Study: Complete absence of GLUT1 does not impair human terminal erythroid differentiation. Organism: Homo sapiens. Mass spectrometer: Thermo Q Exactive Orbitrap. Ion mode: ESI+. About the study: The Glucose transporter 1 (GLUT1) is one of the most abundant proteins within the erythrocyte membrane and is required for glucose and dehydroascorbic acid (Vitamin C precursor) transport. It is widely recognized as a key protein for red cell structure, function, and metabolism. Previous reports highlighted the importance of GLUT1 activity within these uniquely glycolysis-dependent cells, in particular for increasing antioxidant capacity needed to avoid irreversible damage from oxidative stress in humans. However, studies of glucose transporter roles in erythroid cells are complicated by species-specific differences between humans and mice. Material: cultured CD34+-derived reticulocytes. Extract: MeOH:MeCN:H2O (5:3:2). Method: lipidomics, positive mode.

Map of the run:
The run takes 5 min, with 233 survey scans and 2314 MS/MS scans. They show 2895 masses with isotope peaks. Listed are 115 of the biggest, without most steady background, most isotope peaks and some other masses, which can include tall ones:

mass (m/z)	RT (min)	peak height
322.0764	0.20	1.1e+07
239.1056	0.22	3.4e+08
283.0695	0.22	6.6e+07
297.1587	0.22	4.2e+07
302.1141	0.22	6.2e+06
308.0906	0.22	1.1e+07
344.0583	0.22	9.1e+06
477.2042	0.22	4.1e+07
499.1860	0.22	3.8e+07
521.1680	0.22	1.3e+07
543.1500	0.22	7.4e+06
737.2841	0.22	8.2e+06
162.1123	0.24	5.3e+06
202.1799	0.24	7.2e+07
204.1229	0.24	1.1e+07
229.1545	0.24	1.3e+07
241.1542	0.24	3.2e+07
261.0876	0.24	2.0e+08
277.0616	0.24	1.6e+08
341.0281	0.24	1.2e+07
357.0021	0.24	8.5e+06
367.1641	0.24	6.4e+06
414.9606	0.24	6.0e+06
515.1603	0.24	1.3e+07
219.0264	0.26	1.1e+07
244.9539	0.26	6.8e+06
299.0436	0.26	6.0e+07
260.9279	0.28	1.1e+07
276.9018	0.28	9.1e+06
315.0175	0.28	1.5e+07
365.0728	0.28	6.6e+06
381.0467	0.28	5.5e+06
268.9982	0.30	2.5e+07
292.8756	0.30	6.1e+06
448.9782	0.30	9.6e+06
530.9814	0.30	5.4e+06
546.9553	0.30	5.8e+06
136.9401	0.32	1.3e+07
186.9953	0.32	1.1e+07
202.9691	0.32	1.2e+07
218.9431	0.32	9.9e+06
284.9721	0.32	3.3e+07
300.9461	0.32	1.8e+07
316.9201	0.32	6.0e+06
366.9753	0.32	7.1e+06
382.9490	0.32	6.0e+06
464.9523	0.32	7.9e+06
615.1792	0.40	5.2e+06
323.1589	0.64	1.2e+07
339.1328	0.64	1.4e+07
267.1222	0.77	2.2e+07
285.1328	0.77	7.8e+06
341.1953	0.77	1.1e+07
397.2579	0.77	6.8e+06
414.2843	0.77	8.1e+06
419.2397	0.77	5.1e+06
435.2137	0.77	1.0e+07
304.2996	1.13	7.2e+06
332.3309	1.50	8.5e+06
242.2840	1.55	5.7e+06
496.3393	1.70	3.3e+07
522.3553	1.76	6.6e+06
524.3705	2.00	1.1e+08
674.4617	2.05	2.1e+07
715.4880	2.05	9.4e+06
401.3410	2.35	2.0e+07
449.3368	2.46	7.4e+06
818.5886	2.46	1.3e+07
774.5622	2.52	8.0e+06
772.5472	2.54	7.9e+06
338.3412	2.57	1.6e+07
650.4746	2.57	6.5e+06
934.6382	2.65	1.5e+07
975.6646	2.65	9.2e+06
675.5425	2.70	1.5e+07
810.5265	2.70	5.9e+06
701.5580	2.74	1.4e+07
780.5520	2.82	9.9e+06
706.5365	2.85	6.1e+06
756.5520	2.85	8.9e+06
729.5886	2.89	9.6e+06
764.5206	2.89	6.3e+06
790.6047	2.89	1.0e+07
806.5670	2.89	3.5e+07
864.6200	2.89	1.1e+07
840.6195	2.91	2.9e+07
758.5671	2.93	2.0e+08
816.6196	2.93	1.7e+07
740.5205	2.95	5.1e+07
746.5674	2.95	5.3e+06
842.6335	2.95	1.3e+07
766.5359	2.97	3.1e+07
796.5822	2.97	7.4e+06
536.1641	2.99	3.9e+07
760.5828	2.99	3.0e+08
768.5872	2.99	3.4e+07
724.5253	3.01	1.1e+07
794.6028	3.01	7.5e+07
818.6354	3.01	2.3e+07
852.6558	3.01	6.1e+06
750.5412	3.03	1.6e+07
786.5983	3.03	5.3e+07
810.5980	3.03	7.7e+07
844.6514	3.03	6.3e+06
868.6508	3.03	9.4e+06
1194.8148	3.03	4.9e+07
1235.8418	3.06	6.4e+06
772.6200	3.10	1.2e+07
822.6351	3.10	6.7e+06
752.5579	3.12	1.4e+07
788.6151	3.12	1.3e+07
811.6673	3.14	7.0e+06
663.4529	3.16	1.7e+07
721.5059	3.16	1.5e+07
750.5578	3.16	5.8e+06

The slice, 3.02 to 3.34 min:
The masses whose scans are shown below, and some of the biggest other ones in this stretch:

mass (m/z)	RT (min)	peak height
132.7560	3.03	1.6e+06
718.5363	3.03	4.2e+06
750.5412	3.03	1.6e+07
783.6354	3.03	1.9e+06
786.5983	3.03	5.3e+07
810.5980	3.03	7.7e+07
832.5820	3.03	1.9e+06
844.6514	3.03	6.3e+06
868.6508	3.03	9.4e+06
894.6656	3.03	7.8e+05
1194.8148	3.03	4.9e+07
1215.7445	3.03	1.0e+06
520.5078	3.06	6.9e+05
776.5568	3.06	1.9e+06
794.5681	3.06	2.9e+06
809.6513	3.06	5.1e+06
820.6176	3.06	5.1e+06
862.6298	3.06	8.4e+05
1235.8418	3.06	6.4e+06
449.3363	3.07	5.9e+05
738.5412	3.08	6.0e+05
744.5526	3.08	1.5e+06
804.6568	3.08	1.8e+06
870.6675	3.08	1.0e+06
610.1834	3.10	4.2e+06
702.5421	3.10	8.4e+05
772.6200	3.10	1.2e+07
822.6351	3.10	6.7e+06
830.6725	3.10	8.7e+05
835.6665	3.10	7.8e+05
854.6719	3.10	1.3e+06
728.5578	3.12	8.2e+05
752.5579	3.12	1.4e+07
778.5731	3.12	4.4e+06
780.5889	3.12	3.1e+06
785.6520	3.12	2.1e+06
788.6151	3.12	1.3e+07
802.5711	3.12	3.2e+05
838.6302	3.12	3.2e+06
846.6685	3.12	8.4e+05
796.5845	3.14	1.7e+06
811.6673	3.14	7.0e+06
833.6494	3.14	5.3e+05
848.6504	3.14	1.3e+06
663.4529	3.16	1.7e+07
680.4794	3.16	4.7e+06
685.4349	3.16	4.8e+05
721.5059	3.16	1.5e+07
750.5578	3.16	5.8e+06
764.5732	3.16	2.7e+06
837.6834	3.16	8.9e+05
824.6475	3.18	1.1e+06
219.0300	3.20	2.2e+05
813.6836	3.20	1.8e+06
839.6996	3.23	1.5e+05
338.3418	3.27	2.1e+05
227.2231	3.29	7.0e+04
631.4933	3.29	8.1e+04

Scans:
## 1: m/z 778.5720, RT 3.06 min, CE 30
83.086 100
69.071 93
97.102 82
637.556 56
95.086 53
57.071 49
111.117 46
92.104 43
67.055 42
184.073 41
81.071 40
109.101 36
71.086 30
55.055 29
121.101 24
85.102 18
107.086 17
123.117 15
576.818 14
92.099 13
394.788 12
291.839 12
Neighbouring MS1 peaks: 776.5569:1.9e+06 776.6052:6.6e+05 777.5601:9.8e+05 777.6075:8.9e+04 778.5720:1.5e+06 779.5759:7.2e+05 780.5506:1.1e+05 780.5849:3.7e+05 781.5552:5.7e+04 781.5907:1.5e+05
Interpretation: Ion formula probably C45H81NO7P+. This scan alone may not settle the call.
Peaks:
184.073 C5H15NO4P+
123.117 C9H15+
121.101 C9H13+
111.117 C8H15+
109.101 C8H13+
107.086 C8H11+
97.102 C7H13+
95.086 C7H11+
85.102 C6H13+
83.086 C6H11+
81.071 C6H9+
71.086 C5H11+
69.071 C5H9+
67.055 C5H7+
57.071 C4H9+
55.055 C4H7+

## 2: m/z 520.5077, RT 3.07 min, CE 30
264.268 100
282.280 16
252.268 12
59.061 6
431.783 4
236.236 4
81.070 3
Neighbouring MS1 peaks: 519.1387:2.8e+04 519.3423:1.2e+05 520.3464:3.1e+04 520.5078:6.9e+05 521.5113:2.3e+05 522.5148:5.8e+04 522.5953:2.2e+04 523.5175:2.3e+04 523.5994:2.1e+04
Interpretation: Cer 18:1;O2/16:0, C34H67NO3, [M+H-H2O]+; ceramide by its class-specific fragments.
Peaks:
282.280 C18H36NO+
252.268 C17H34N+

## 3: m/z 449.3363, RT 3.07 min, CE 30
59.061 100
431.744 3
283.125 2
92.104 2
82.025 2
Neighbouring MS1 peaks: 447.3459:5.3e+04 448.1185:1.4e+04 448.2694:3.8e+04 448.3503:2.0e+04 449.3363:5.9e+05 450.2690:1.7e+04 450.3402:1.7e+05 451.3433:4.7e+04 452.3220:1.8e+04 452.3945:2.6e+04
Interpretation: Ion formula probably C26H45N2O4+. This scan alone may not settle the call.
Peaks:
59.061 C2H7N2+

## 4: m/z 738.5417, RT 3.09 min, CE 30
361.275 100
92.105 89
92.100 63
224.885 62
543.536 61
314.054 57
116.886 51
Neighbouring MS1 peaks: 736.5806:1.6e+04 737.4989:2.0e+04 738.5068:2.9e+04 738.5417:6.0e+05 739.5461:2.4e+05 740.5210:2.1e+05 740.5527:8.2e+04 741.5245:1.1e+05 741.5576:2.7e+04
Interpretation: Ion formula probably C42H77NO7P+. Some main peaks are unassigned, so the spectrum may be mixed.

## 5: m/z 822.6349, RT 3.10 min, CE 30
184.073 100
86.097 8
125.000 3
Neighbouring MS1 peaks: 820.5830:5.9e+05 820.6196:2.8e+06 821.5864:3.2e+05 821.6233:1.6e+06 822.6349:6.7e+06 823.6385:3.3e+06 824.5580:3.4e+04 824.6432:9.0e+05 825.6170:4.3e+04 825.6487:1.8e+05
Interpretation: ether phosphatidylcholine; PC O-40:5; C48H88NO7P; [M+H]+.
Peaks:
184.073 C5H15NO4P+
86.097 C5H12N+

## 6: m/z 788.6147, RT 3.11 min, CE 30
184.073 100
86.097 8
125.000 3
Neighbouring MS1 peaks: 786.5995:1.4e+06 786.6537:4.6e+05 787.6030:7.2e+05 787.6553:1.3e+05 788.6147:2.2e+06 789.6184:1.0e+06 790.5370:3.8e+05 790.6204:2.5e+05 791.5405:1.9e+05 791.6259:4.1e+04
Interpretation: Lipid PC 36:1 (C44H86NO8P, [M+H]+); chains and positions are not fixed.
Peaks:
184.073 C5H15NO4P+
86.097 C5H12N+

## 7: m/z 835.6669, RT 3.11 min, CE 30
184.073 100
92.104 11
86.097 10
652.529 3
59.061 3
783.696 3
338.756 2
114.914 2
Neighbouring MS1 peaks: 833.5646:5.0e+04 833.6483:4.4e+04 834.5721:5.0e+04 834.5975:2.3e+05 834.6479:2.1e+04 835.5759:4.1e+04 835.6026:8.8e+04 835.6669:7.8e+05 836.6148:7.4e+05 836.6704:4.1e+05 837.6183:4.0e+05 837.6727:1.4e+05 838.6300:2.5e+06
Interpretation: C49H92N2O6P+; most likely C49H91N2O6P as [M+H]+. No structure assigned.
Peaks:
184.073 C5H15NO4P+
86.097 C5H12N+

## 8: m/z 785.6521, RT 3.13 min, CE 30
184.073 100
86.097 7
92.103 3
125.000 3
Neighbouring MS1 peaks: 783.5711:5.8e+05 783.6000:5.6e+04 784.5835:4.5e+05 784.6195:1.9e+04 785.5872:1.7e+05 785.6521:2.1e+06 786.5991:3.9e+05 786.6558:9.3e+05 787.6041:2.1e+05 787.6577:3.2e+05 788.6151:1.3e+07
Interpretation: [M+H]+ of SM 40:2;O2, C45H89N2O6P (rule-based lipid annotation).
Peaks:
184.073 C5H15NO4P+
86.097 C5H12N+

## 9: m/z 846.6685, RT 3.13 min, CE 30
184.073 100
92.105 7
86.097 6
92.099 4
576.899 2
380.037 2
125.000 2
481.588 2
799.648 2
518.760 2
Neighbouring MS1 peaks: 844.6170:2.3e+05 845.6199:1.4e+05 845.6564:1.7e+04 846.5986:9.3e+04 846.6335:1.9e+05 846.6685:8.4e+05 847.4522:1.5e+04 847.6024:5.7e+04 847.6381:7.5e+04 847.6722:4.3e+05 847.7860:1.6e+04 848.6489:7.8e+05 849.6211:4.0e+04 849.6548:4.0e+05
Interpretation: Ion formula probably C49H94NNaO6P+. Another ion of the same compound would help confirm this.
Peaks:
86.097 C5H12N+

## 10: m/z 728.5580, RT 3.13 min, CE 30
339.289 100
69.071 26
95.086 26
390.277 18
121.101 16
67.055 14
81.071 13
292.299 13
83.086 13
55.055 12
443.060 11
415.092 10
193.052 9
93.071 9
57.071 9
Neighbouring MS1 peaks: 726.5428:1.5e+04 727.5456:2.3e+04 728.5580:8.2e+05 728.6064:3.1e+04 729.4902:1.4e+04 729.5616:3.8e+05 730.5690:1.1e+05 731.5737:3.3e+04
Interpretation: The ion is C41H79NO7P+. Class: Glycerophospholipids.
Peaks:
390.277 C20H41NO4P+
121.101 C9H13+
95.086 C7H11+
93.071 C7H9+
83.086 C6H11+
81.071 C6H9+
69.071 C5H9+
67.055 C5H7+
57.071 C4H9+
55.055 C4H7+

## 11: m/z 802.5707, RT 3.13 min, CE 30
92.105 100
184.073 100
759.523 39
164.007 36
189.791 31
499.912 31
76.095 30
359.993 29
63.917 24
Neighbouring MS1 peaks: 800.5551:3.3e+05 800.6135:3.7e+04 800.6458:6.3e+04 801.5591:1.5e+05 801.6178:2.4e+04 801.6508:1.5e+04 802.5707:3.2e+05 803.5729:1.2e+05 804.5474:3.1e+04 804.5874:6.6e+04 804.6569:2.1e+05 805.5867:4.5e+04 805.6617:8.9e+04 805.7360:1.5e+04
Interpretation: Ion formula probably C45H82NNaO7P+. Another ion of the same compound would help confirm this. Some main peaks are unassigned, so the spectrum may be mixed.

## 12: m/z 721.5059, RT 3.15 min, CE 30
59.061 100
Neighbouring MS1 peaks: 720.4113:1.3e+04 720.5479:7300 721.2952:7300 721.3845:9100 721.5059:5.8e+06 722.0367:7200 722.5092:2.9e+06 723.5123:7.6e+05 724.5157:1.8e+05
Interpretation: Ion formula probably C44H70N2O4P+. Another ion of the same compound would help confirm this.
Peaks:
59.061 C2H7N2+

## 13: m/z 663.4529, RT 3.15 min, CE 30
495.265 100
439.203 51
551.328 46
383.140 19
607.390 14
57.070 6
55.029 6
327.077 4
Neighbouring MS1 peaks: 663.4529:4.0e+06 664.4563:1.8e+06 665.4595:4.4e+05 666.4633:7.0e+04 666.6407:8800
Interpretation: Putatively Tris(2,4-di-tert-butylphenyl)phosphate (C42H63O4P, [M+H]+): CC(C)(C)c1ccc(OP(=O)(Oc2ccc(C(C)(C)C)cc2C(C)(C)C)Oc2ccc(C(C)(C)C)cc2C(C)(C)C)c(C(C)(C)C)c1. (Organic phosphoric acids and derivatives).
Peaks:
607.390 C38H56O4P+ (loss of C4H8)
551.328 C34H48O4P+ (loss of C8H16)
495.265 C30H40O4P+ (loss of C12H24)
439.203 C26H32O4P+

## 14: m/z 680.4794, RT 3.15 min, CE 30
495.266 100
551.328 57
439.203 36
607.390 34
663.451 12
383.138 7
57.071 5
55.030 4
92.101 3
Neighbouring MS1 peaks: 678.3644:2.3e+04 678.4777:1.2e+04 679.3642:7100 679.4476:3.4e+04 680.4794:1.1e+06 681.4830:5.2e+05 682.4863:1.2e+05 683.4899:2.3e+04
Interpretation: Likely Tris(2,4-di-tert-butylphenyl)phosphate, CC(C)(C)c1ccc(OP(=O)(Oc2ccc(C(C)(C)C)cc2C(C)(C)C)Oc2ccc(C(C)(C)C)cc2C(C)(C)C)c(C(C)(C)C)c1 (C42H63O4P, [M+NH4]+). Class: Organic phosphoric acids and derivatives.
Peaks:
551.328 C34H48O4P+ (loss of C8H19N)
495.266 C30H40O4P+ (loss of C12H27N)
57.071 C4H9+ from *C(C)(C)C
Ranked candidates for C42H63O4P [M+NH4]+:
Tris(2,4-di-tert-butylphenyl)phosphate, CC(C)(C)c1ccc(OP(=O)(Oc2ccc(C(C)(C)C)cc2C(C)(C)C)Oc2ccc(C(C)(C)C)cc2C(C)(C)C)c(C(C)(C)C)c1 (0.83)
other (0.17)

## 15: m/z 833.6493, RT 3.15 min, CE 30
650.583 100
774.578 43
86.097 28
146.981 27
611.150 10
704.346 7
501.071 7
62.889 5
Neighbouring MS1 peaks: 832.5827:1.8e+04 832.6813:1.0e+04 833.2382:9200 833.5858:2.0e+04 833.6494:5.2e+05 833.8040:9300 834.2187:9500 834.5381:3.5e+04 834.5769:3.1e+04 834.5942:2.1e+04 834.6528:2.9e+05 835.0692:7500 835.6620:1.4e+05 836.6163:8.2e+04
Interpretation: The ion is C47H91N2NaO6P+.

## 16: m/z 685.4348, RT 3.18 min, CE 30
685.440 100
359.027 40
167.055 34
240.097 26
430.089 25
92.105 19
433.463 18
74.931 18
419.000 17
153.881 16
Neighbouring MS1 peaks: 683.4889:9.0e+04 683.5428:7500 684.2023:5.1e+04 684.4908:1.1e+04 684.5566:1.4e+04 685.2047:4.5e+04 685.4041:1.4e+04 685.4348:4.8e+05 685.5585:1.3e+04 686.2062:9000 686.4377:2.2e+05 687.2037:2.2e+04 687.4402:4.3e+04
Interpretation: Elutes with scan 13, and the two masses fit one molecule, C42H63O4P, as [M+H]+ there and [M+Na]+ here. Going by this scan only: Reads as siloxane background ion. This scan alone may not settle the call.

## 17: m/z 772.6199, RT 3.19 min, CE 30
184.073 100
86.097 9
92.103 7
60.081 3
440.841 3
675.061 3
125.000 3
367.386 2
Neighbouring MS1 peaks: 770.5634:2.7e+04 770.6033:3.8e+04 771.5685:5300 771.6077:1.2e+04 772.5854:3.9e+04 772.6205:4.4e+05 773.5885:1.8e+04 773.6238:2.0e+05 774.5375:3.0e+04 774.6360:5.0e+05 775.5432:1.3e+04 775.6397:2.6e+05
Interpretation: [M+H]+ of PC O-36:2, C44H86NO7P (rule-based lipid annotation).
Peaks:
184.073 C5H15NO4P+
86.097 C5H12N+

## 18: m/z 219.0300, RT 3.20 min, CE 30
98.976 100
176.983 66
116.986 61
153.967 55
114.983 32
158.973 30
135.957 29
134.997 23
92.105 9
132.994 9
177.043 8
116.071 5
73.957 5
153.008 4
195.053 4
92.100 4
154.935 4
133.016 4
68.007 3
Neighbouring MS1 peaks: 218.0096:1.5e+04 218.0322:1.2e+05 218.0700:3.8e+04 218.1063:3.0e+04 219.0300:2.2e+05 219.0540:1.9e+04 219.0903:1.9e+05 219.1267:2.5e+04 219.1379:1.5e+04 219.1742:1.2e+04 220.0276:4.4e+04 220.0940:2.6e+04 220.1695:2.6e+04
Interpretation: Reads as inorganic or metal-containing ion. The spectrum may be mixed.

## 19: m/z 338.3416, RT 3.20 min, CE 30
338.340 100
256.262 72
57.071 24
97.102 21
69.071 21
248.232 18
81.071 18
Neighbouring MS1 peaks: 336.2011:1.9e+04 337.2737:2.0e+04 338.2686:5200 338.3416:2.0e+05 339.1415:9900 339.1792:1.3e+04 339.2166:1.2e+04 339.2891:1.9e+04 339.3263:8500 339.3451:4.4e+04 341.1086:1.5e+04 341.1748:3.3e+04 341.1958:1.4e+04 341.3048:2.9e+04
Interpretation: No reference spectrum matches. No confident formula.

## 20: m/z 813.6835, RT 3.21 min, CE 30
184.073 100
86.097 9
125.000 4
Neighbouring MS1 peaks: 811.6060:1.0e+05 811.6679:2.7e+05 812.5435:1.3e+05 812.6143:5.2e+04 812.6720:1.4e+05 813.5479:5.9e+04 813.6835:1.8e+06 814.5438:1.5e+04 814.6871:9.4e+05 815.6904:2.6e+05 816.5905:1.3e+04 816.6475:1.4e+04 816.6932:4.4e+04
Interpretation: Level 3: SM 42:2;O2 | C47H93N2O6P | [M+H]+.
Peaks:
184.073 C5H15NO4P+
86.097 C5H12N+

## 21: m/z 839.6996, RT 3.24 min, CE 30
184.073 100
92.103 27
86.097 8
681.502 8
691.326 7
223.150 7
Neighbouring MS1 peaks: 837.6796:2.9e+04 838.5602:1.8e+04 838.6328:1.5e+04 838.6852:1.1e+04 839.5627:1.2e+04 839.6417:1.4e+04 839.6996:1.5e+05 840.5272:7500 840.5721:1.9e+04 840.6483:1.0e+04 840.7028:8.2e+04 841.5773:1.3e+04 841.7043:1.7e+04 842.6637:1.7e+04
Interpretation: Fragments are those of a sphingomyelin. Mass fits SM 44:3;O2, C49H95N2O6P, as [M+H]+.
Peaks:
184.073 C5H15NO4P+
86.097 C5H12N+

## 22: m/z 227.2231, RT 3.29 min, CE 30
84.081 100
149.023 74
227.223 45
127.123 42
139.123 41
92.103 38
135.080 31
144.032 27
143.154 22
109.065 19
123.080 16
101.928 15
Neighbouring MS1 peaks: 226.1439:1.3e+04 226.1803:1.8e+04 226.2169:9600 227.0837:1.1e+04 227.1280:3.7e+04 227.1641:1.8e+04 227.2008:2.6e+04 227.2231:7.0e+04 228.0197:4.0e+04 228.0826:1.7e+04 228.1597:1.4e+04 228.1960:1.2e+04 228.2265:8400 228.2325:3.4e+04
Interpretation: Ion formula probably C12H27N4+. The spectrum may be mixed.

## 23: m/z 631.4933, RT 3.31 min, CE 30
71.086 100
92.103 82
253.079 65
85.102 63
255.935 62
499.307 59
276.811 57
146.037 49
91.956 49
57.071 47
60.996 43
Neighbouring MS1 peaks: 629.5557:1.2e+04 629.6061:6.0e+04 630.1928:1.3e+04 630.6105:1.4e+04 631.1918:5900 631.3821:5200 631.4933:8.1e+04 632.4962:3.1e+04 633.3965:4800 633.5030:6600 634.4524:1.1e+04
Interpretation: [M+H]+ of C39H66O6; a weak lead is tris(8-methylnonyl) benzene-1,2,4-tricarboxylate, CC(C)CCCCCCCOC(=O)c1ccc(C(=O)OCCCCCCCC(C)C)c(C(=O)OCCCCCCCC(C)C)c1 or something close to it. Some main peaks are unassigned, so the spectrum may be mixed.

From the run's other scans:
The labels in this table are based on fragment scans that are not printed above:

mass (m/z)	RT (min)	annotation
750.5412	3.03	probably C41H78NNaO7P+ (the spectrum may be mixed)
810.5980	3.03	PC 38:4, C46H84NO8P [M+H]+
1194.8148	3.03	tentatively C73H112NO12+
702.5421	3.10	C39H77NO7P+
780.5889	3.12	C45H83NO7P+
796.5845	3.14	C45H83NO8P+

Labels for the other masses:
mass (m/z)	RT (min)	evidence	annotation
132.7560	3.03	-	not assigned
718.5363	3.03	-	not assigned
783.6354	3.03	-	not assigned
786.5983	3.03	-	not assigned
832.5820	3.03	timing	probably [M+Na]+ of the molecule that gives 810.5980 (PC 38:4)
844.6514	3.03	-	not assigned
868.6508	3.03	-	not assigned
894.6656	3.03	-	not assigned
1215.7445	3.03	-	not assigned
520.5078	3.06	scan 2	Cer 18:1;O2/16:0, C34H67NO3 [M+H-H2O]+
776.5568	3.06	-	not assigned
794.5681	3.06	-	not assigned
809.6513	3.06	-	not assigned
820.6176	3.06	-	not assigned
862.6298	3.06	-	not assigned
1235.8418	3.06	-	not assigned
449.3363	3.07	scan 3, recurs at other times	tentatively C26H45N2O4+ (perhaps background, or a peak's tail)
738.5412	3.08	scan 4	tentatively C42H77NO7P+ (the spectrum may be mixed)
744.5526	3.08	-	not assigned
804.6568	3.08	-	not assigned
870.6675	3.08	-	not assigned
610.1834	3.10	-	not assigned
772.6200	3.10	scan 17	PC O-36:2, C44H86NO7P [M+H]+
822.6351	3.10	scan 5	PC O-40:5, C48H88NO7P [M+H]+
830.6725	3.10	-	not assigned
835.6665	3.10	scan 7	probably C49H91N2O6P [M+H]+
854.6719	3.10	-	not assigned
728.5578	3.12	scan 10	C41H79NO7P+
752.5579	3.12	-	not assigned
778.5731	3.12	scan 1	tentatively C45H81NO7P+
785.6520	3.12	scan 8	SM 40:2;O2, C45H89N2O6P [M+H]+
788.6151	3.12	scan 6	PC 36:1, C44H86NO8P [M+H]+
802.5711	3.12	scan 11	tentatively C45H82NNaO7P+ (the spectrum may be mixed)
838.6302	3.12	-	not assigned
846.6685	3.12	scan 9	tentatively C49H94NNaO6P+
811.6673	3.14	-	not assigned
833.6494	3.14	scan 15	probably C47H91N2NaO6P+
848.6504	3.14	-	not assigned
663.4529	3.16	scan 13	putatively Tris(2,4-di-tert-butylphenyl)phosphate, C42H63O4P [M+H]+, usually a lab contaminant
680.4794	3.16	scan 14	likely Tris(2,4-di-tert-butylphenyl)phosphate, C42H63O4P [M+NH4]+, usually a lab contaminant
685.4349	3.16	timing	probably [M+Na]+ of the molecule that gives 663.4529 (putatively Tris(2,4-di-tert-butylphenyl)phosphate), usually a lab contaminant
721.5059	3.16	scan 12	tentatively C44H70N2O4P+
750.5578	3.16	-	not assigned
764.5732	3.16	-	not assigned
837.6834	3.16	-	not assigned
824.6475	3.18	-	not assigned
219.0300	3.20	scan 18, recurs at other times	probably an inorganic or metal-containing ion (perhaps background, or a peak's tail)
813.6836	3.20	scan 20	SM 42:2;O2, C47H93N2O6P [M+H]+
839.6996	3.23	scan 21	SM 44:3;O2, C49H95N2O6P [M+H]+
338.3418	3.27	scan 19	not assigned
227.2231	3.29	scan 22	tentatively C12H27N4+ (the spectrum may be mixed)
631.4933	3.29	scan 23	tentatively tris(8-methylnonyl) benzene-1,2,4-tricarboxylate or an isomer, C39H66O6 [M+H]+ (the spectrum may be mixed)

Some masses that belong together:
- At 3.03 min, 2 masses probably come from one molecule, PC 38:4 (C46H84NO8P): 810.5980 [M+H]+ and 832.5820 [M+Na]+.
- At 3.16 min, 2 masses probably come from one molecule, putatively Tris(2,4-di-tert-butylphenyl)phosphate (C42H63O4P), usually a lab contaminant: 663.4529 [M+H]+ and 685.4349 [M+Na]+.